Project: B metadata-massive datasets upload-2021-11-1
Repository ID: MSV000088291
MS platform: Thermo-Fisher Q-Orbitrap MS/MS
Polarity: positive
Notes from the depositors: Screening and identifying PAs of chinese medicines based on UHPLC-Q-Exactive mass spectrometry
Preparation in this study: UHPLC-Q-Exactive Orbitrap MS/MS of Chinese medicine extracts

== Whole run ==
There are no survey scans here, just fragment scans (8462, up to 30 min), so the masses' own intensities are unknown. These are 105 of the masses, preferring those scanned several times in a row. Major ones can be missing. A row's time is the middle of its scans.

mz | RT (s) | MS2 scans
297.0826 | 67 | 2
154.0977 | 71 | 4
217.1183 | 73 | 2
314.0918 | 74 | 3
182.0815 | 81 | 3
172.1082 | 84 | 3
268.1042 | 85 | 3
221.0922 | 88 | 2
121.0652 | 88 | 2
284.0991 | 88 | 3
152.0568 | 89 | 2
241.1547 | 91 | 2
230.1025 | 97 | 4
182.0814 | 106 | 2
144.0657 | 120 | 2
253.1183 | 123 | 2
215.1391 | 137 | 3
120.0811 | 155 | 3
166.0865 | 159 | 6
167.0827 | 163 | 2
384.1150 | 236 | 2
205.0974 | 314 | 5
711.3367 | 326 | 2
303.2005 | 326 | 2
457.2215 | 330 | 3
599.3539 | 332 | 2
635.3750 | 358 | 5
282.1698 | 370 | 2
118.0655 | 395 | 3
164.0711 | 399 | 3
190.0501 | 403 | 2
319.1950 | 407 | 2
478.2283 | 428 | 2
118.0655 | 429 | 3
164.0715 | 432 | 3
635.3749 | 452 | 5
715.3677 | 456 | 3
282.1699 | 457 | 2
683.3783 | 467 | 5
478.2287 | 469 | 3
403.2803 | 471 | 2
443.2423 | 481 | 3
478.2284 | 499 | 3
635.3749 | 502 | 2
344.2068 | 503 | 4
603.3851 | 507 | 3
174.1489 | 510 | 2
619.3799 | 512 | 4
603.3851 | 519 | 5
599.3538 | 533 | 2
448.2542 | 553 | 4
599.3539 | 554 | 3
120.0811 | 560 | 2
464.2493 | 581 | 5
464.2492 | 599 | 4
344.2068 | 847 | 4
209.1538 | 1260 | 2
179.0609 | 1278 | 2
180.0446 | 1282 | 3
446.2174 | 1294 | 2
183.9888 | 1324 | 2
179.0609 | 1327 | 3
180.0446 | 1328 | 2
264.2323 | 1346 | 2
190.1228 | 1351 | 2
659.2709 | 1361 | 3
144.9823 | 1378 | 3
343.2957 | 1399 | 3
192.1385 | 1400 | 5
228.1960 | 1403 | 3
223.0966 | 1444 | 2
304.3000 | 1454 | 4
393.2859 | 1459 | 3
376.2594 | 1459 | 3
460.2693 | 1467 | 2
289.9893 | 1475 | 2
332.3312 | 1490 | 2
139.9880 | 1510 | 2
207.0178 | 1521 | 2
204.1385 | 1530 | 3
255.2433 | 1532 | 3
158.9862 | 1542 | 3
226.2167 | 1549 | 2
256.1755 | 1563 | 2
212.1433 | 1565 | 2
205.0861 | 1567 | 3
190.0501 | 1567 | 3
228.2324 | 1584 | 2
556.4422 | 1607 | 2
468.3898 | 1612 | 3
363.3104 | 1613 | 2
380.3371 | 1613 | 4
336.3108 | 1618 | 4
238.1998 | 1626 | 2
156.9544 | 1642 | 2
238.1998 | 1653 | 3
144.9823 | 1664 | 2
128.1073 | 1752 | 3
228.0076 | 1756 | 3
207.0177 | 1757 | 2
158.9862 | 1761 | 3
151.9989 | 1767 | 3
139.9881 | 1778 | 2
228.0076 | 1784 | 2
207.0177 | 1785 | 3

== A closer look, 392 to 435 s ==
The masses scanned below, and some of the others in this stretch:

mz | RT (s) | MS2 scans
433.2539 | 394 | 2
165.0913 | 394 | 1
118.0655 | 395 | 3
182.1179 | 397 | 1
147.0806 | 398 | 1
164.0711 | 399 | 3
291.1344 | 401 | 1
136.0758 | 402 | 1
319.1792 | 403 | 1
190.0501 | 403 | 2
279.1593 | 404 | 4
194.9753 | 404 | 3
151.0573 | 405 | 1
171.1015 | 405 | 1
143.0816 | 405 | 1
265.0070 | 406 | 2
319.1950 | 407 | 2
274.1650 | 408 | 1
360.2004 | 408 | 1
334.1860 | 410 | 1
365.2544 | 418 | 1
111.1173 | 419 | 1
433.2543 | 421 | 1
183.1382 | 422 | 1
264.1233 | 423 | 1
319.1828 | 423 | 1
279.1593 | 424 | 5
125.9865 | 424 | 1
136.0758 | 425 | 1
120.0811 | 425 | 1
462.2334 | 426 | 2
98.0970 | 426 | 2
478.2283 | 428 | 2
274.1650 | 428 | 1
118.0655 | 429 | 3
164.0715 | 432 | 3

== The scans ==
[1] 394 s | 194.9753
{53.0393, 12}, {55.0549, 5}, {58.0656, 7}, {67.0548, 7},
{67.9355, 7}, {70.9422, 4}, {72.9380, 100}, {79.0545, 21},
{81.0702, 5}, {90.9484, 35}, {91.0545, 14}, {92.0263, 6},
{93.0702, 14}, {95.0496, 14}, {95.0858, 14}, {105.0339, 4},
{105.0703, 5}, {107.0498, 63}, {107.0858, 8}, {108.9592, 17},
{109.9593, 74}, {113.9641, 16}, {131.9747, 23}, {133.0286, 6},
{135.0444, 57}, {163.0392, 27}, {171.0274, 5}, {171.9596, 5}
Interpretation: No confident formula. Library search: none.

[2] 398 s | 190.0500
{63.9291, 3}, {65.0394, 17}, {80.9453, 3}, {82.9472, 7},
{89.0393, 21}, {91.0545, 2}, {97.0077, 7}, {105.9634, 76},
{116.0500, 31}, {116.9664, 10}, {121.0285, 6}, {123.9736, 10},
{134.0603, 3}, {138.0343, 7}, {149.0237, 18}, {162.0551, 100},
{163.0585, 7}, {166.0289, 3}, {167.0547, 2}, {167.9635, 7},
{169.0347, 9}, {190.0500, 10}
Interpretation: Likely formula C10H7NO3 ([M+H]+, ion C10H8NO3+). Estimated probability 0.95.
Annotated peaks:
  m/z 190.0500 C10H8NO3+ (precursor)
  m/z 162.0551 C9H8NO2+
  m/z 149.0237 C8H5O3+
  m/z 121.0285 C7H5O2+
  m/z 116.0500 C8H6N+
  m/z 89.0393 C7H5+
  m/z 65.0394 C5H5+
Possible structures for C10H7NO3 [M+H]+ (probability):
  Kynurenic acid, O=C(O)c1cc(=O)c2ccccc2[nH]1, p=17%
  other, p=83%

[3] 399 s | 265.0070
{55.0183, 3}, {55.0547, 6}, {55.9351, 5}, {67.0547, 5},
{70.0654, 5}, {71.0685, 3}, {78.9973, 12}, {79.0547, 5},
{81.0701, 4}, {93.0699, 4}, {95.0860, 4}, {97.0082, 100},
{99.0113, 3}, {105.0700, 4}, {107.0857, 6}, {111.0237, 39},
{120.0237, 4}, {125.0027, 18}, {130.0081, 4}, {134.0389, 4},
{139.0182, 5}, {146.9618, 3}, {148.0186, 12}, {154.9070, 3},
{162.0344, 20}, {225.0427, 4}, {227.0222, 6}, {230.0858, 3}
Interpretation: Fragments with one fitting formula: 55.0547 C4H7+. No confident formula. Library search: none.

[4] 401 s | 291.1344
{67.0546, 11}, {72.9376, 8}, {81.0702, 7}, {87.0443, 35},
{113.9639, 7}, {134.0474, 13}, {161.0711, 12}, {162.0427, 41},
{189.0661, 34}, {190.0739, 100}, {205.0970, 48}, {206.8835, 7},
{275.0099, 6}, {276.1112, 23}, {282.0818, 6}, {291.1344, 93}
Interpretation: Ion formula probably C15H19N2O4+. Estimated probability 0.70.
Annotated peaks:
  m/z 291.1344 C15H19N2O4+ (precursor)
  m/z 276.1112 C14H16N2O4+•
  m/z 205.0970 C11H13N2O2+
  m/z 190.0739 C10H10N2O2+•
  m/z 189.0661 C10H9N2O2+
  m/z 162.0427 C8H6N2O2+•
  m/z 161.0711 C9H9N2O+
  m/z 134.0474 C7H6N2O+•
  m/z 87.0443 C4H7O2+
  m/z 81.0702 C6H9+
  m/z 67.0546 C5H7+

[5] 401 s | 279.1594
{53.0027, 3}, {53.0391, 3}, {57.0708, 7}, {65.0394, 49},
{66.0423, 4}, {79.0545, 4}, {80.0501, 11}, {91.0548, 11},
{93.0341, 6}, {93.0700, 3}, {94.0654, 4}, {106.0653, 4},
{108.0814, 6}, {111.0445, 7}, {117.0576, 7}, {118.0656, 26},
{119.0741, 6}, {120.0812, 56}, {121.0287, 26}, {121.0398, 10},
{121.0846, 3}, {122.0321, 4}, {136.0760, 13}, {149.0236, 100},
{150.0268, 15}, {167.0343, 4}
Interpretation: Fragments with one fitting formula: 120.0812 C8H10N+, 118.0656 C8H8N+, 111.0445 C6H7O2+, 108.0814 C7H10N+, 93.0341 C6H5O+, 91.0548 C7H7+, 80.0501 C5H6N+. No confident formula. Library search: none.

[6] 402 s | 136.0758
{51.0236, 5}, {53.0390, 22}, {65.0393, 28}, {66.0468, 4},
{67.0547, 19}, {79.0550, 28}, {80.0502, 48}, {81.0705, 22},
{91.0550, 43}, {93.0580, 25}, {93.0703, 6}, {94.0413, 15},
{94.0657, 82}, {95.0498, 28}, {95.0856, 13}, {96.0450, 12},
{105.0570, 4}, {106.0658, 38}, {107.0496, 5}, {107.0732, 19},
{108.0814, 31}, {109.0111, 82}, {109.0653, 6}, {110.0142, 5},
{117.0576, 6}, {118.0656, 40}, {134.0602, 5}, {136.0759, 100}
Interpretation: Composition C8H10NO+; not identified further. Estimated probability 1.00.
Annotated peaks:
  m/z 136.0759 C8H10NO+ (precursor)
  m/z 118.0656 C8H8N+
  m/z 109.0653 C7H9O+
  m/z 108.0814 C7H10N+
  m/z 107.0732 C7H9N+•
  m/z 107.0496 C7H7O+
  m/z 106.0658 C7H8N+
  m/z 96.0450 C5H6NO+
  m/z 95.0498 C6H7O+
  m/z 94.0657 C6H8N+
  m/z 94.0413 C6H6O+•
  m/z 93.0703 C7H9+
  m/z 93.0580 C6H7N+•
  m/z 91.0550 C7H7+
  m/z 81.0705 C6H9+
  m/z 80.0502 C5H6N+
  m/z 79.0550 C6H7+
  m/z 67.0547 C5H7+
  m/z 65.0393 C5H5+
  m/z 53.0390 C4H5+
  m/z 51.0236 C4H3+

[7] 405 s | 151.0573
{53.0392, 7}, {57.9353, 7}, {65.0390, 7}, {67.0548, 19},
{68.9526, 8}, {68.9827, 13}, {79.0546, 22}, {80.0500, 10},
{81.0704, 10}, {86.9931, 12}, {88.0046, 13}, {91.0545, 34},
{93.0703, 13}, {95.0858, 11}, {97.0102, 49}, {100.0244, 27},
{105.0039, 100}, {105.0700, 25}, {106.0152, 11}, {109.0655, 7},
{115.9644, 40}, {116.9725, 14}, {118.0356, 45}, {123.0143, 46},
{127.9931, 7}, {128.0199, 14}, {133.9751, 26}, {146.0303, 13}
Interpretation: Fragments with one fitting formula: 105.0700 C8H9+, 93.0703 C7H9+, 91.0545 C7H7+, 79.0546 C6H7+, 67.0548 C5H7+, 65.0390 C5H5+, 53.0392 C4H5+. No confident formula. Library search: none.

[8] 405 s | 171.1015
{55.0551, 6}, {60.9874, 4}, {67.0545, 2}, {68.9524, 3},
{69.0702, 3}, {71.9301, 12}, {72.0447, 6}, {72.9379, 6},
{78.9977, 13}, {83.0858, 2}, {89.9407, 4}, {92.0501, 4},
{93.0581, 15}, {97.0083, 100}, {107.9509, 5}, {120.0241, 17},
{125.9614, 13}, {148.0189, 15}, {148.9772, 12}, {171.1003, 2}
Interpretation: Ion formula probably C9H15O3+. The call may need more than this one scan. Some main peaks are unassigned, so the spectrum may be mixed.

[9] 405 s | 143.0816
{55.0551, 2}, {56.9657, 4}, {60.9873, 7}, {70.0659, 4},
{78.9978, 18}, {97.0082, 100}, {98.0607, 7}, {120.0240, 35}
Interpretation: Ion formula probably C6H11N2O2+. Some main peaks are unassigned, so the spectrum may be mixed.

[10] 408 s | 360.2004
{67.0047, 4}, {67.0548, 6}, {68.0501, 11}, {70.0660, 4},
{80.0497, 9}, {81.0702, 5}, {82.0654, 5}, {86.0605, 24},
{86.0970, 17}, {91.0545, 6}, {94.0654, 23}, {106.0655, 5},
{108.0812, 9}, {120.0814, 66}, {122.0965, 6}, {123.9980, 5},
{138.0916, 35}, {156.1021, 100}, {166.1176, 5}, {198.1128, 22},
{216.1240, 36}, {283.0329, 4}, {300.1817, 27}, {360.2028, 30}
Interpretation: Ion formula probably C17H30NO7+. Estimated probability 0.75.
Annotated peaks:
  m/z 360.2028 C17H30NO7+ (precursor)
  m/z 300.1817 C15H26NO5+
  m/z 216.1240 C10H18NO4+
  m/z 198.1128 C10H16NO3+
  m/z 156.1021 C8H14NO2+
  m/z 138.0916 C8H12NO+
  m/z 122.0965 C8H12N+
  m/z 120.0814 C8H10N+
  m/z 108.0812 C7H10N+
  m/z 106.0655 C7H8N+
  m/z 94.0654 C6H8N+
  m/z 91.0545 C7H7+
  m/z 86.0970 C5H12N+
  m/z 86.0605 C4H8NO+
  m/z 82.0654 C5H8N+
  m/z 81.0702 C6H9+
  m/z 80.0497 C5H6N+
  m/z 70.0660 C4H8N+
  m/z 68.0501 C4H6N+
  m/z 67.0548 C5H7+

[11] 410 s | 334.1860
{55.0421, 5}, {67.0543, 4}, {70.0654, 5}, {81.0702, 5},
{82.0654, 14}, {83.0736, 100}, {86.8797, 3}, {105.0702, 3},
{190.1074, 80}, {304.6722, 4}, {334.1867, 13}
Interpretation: Likely formula C15H27NO7 ([M+H]+, ion C15H28NO7+). Estimated probability 0.96. Likely class: Pyrrolizidines.
Annotated peaks:
  m/z 334.1867 C15H28NO7+ (precursor)
  m/z 190.1074 C8H16NO4+
  m/z 82.0654 C5H8N+
  m/z 81.0702 C6H9+
  m/z 70.0654 C4H8N+

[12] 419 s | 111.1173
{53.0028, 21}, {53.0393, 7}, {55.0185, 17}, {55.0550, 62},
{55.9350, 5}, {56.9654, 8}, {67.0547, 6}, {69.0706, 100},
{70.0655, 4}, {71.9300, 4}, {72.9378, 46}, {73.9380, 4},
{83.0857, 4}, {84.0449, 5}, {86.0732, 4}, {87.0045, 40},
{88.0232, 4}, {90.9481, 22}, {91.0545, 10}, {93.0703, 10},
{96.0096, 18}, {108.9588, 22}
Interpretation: Composition C8H15+; not identified further.

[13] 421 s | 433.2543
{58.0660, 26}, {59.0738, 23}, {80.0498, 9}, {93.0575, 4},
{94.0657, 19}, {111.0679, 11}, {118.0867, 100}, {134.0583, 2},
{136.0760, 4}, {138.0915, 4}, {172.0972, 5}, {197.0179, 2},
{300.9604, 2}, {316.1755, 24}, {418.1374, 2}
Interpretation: Fragments with one fitting formula: 118.0867 C5H12NO2+, 94.0657 C6H8N+, 80.0498 C5H6N+. Candidate ion formulas, none certain: C20H37N2O8+ 0.45. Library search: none.

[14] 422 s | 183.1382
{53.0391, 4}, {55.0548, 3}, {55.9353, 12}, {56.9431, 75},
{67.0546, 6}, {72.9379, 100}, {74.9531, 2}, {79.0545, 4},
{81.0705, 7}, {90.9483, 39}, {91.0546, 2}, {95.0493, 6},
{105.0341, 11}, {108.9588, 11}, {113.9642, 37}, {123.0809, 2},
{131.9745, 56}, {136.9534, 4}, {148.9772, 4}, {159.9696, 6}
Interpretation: Ion formula probably C11H19O2+. The call may need more than this one scan. Some main peaks are unassigned, so the spectrum may be mixed.

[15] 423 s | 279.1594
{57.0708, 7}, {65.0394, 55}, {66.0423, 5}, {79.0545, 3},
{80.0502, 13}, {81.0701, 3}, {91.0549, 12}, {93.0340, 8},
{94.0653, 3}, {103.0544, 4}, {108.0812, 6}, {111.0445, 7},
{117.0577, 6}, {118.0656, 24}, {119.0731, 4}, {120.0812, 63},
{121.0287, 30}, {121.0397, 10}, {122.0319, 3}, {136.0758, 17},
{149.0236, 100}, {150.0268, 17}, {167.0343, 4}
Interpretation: Fragments with one fitting formula: 120.0812 C8H10N+, 118.0656 C8H8N+, 111.0445 C6H7O2+, 108.0812 C7H10N+, 93.0340 C6H5O+, 91.0549 C7H7+. No confident formula. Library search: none.

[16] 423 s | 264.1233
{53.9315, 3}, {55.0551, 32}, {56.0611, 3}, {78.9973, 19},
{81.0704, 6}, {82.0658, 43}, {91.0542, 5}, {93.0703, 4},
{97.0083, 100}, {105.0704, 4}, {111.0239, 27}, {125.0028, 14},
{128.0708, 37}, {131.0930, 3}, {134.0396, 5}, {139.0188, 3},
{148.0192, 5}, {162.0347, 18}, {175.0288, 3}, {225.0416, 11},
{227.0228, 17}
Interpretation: Fragments with one fitting formula: 128.0708 C6H10NO2+, 91.0542 C7H7+, 81.0704 C6H9+. No confident formula. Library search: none.

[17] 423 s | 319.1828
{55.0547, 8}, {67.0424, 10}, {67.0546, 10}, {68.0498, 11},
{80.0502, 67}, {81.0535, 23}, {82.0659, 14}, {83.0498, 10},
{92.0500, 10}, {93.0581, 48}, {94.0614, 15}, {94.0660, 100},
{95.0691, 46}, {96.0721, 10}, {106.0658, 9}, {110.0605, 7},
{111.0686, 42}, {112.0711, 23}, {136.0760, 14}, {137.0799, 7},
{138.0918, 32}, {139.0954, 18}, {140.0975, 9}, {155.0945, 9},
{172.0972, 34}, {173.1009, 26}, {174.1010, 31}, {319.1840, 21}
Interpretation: Fragments with one fitting formula: 138.0918 C8H12NO+, 136.0760 C8H10NO+, 110.0605 C6H8NO+, 106.0658 C7H8N+, 92.0500 C6H6N+, 83.0498 C5H7O+, 68.0498 C4H6N+, 67.0546 C5H7+, 55.0547 C4H7+. No confident formula. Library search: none.

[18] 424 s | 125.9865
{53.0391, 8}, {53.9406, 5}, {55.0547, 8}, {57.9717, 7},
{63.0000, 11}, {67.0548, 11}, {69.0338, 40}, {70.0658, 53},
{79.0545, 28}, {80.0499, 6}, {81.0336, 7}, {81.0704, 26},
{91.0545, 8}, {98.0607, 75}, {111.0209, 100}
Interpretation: No confident formula. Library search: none.

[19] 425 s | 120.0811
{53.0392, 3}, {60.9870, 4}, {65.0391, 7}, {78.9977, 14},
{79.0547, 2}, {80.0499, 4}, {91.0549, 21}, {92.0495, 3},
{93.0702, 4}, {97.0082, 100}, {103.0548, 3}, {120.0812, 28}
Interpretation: Ion formula probably C8H10N+. Some main peaks are unassigned, so the spectrum may be mixed.

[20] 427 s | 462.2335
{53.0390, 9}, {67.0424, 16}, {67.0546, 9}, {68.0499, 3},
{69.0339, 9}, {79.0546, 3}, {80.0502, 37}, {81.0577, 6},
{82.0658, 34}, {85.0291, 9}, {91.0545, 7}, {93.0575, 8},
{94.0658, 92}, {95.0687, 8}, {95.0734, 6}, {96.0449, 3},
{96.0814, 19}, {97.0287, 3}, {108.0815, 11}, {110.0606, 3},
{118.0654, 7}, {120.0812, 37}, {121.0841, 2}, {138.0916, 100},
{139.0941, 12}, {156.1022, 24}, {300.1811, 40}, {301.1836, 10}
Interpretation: Likely formula C21H35NO10 ([M+H]+, ion C21H36NO10+). Estimated probability 0.98.
Annotated peaks:
  m/z 300.1811 C15H26NO5+
  m/z 156.1022 C8H14NO2+
  m/z 138.0916 C8H12NO+
  m/z 120.0812 C8H10N+
  m/z 118.0654 C8H8N+
  m/z 108.0815 C7H10N+
  m/z 96.0814 C6H10N+
  m/z 94.0658 C6H8N+
  m/z 91.0545 C7H7+
  m/z 85.0291 C4H5O2+
  m/z 82.0658 C5H8N+
  m/z 80.0502 C5H6N+
  m/z 69.0339 C4H5O+
  m/z 67.0546 C5H7+
  m/z 53.0390 C4H5+

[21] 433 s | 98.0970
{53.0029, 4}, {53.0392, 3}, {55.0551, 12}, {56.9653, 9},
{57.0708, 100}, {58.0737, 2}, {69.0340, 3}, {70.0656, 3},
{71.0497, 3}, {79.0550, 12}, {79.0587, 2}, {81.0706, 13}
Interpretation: Composition C6H12N+; not identified further. Estimated probability 0.91.
Annotated peaks:
  m/z 81.0706 C6H9+
  m/z 57.0708 C4H9+
  m/z 55.0551 C4H7+

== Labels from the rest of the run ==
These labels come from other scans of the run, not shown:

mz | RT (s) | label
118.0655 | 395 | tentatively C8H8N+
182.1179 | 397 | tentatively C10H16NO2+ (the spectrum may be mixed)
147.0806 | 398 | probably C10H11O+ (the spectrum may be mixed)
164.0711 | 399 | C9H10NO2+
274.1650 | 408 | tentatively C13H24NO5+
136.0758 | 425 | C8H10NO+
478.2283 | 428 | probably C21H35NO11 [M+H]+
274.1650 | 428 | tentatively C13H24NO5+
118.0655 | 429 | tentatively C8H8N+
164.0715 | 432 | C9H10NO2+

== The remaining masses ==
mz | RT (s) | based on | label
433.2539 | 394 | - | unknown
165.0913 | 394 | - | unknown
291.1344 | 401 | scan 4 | tentatively C15H19N2O4+
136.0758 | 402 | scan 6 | C8H10NO+
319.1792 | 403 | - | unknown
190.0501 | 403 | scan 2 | probably C10H7NO3 [M+H]+
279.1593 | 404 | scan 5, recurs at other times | unknown (perhaps background, or a peak's tail)
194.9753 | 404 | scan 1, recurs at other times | unknown (perhaps background, or a peak's tail)
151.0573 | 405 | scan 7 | unknown
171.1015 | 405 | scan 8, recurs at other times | tentatively C9H15O3+ (the spectrum may be mixed) (perhaps background, or a peak's tail)
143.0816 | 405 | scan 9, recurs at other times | tentatively C6H11N2O2+ (the spectrum may be mixed) (perhaps background, or a peak's tail)
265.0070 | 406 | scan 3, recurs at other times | unknown (perhaps background, or a peak's tail)
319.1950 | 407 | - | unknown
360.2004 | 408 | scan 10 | tentatively C17H30NO7+
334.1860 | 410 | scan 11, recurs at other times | probably C15H27NO7 [M+H]+ (perhaps background, or a peak's tail)
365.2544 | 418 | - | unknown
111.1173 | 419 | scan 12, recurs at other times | probably C8H15+ (perhaps background, or a peak's tail)
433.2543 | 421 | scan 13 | unknown
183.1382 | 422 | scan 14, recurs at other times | tentatively C11H19O2+ (the spectrum may be mixed) (perhaps background, or a peak's tail)
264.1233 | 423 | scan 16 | unknown
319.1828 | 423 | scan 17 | unknown
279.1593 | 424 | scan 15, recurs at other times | unknown (perhaps background, or a peak's tail)
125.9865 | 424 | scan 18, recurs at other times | unknown (perhaps background, or a peak's tail)
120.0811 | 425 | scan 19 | tentatively C8H10N+ (the spectrum may be mixed)
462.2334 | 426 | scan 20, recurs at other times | probably C21H35NO10 [M+H]+ (perhaps background, or a peak's tail)
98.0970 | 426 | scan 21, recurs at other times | C6H12N+ (perhaps background, or a peak's tail)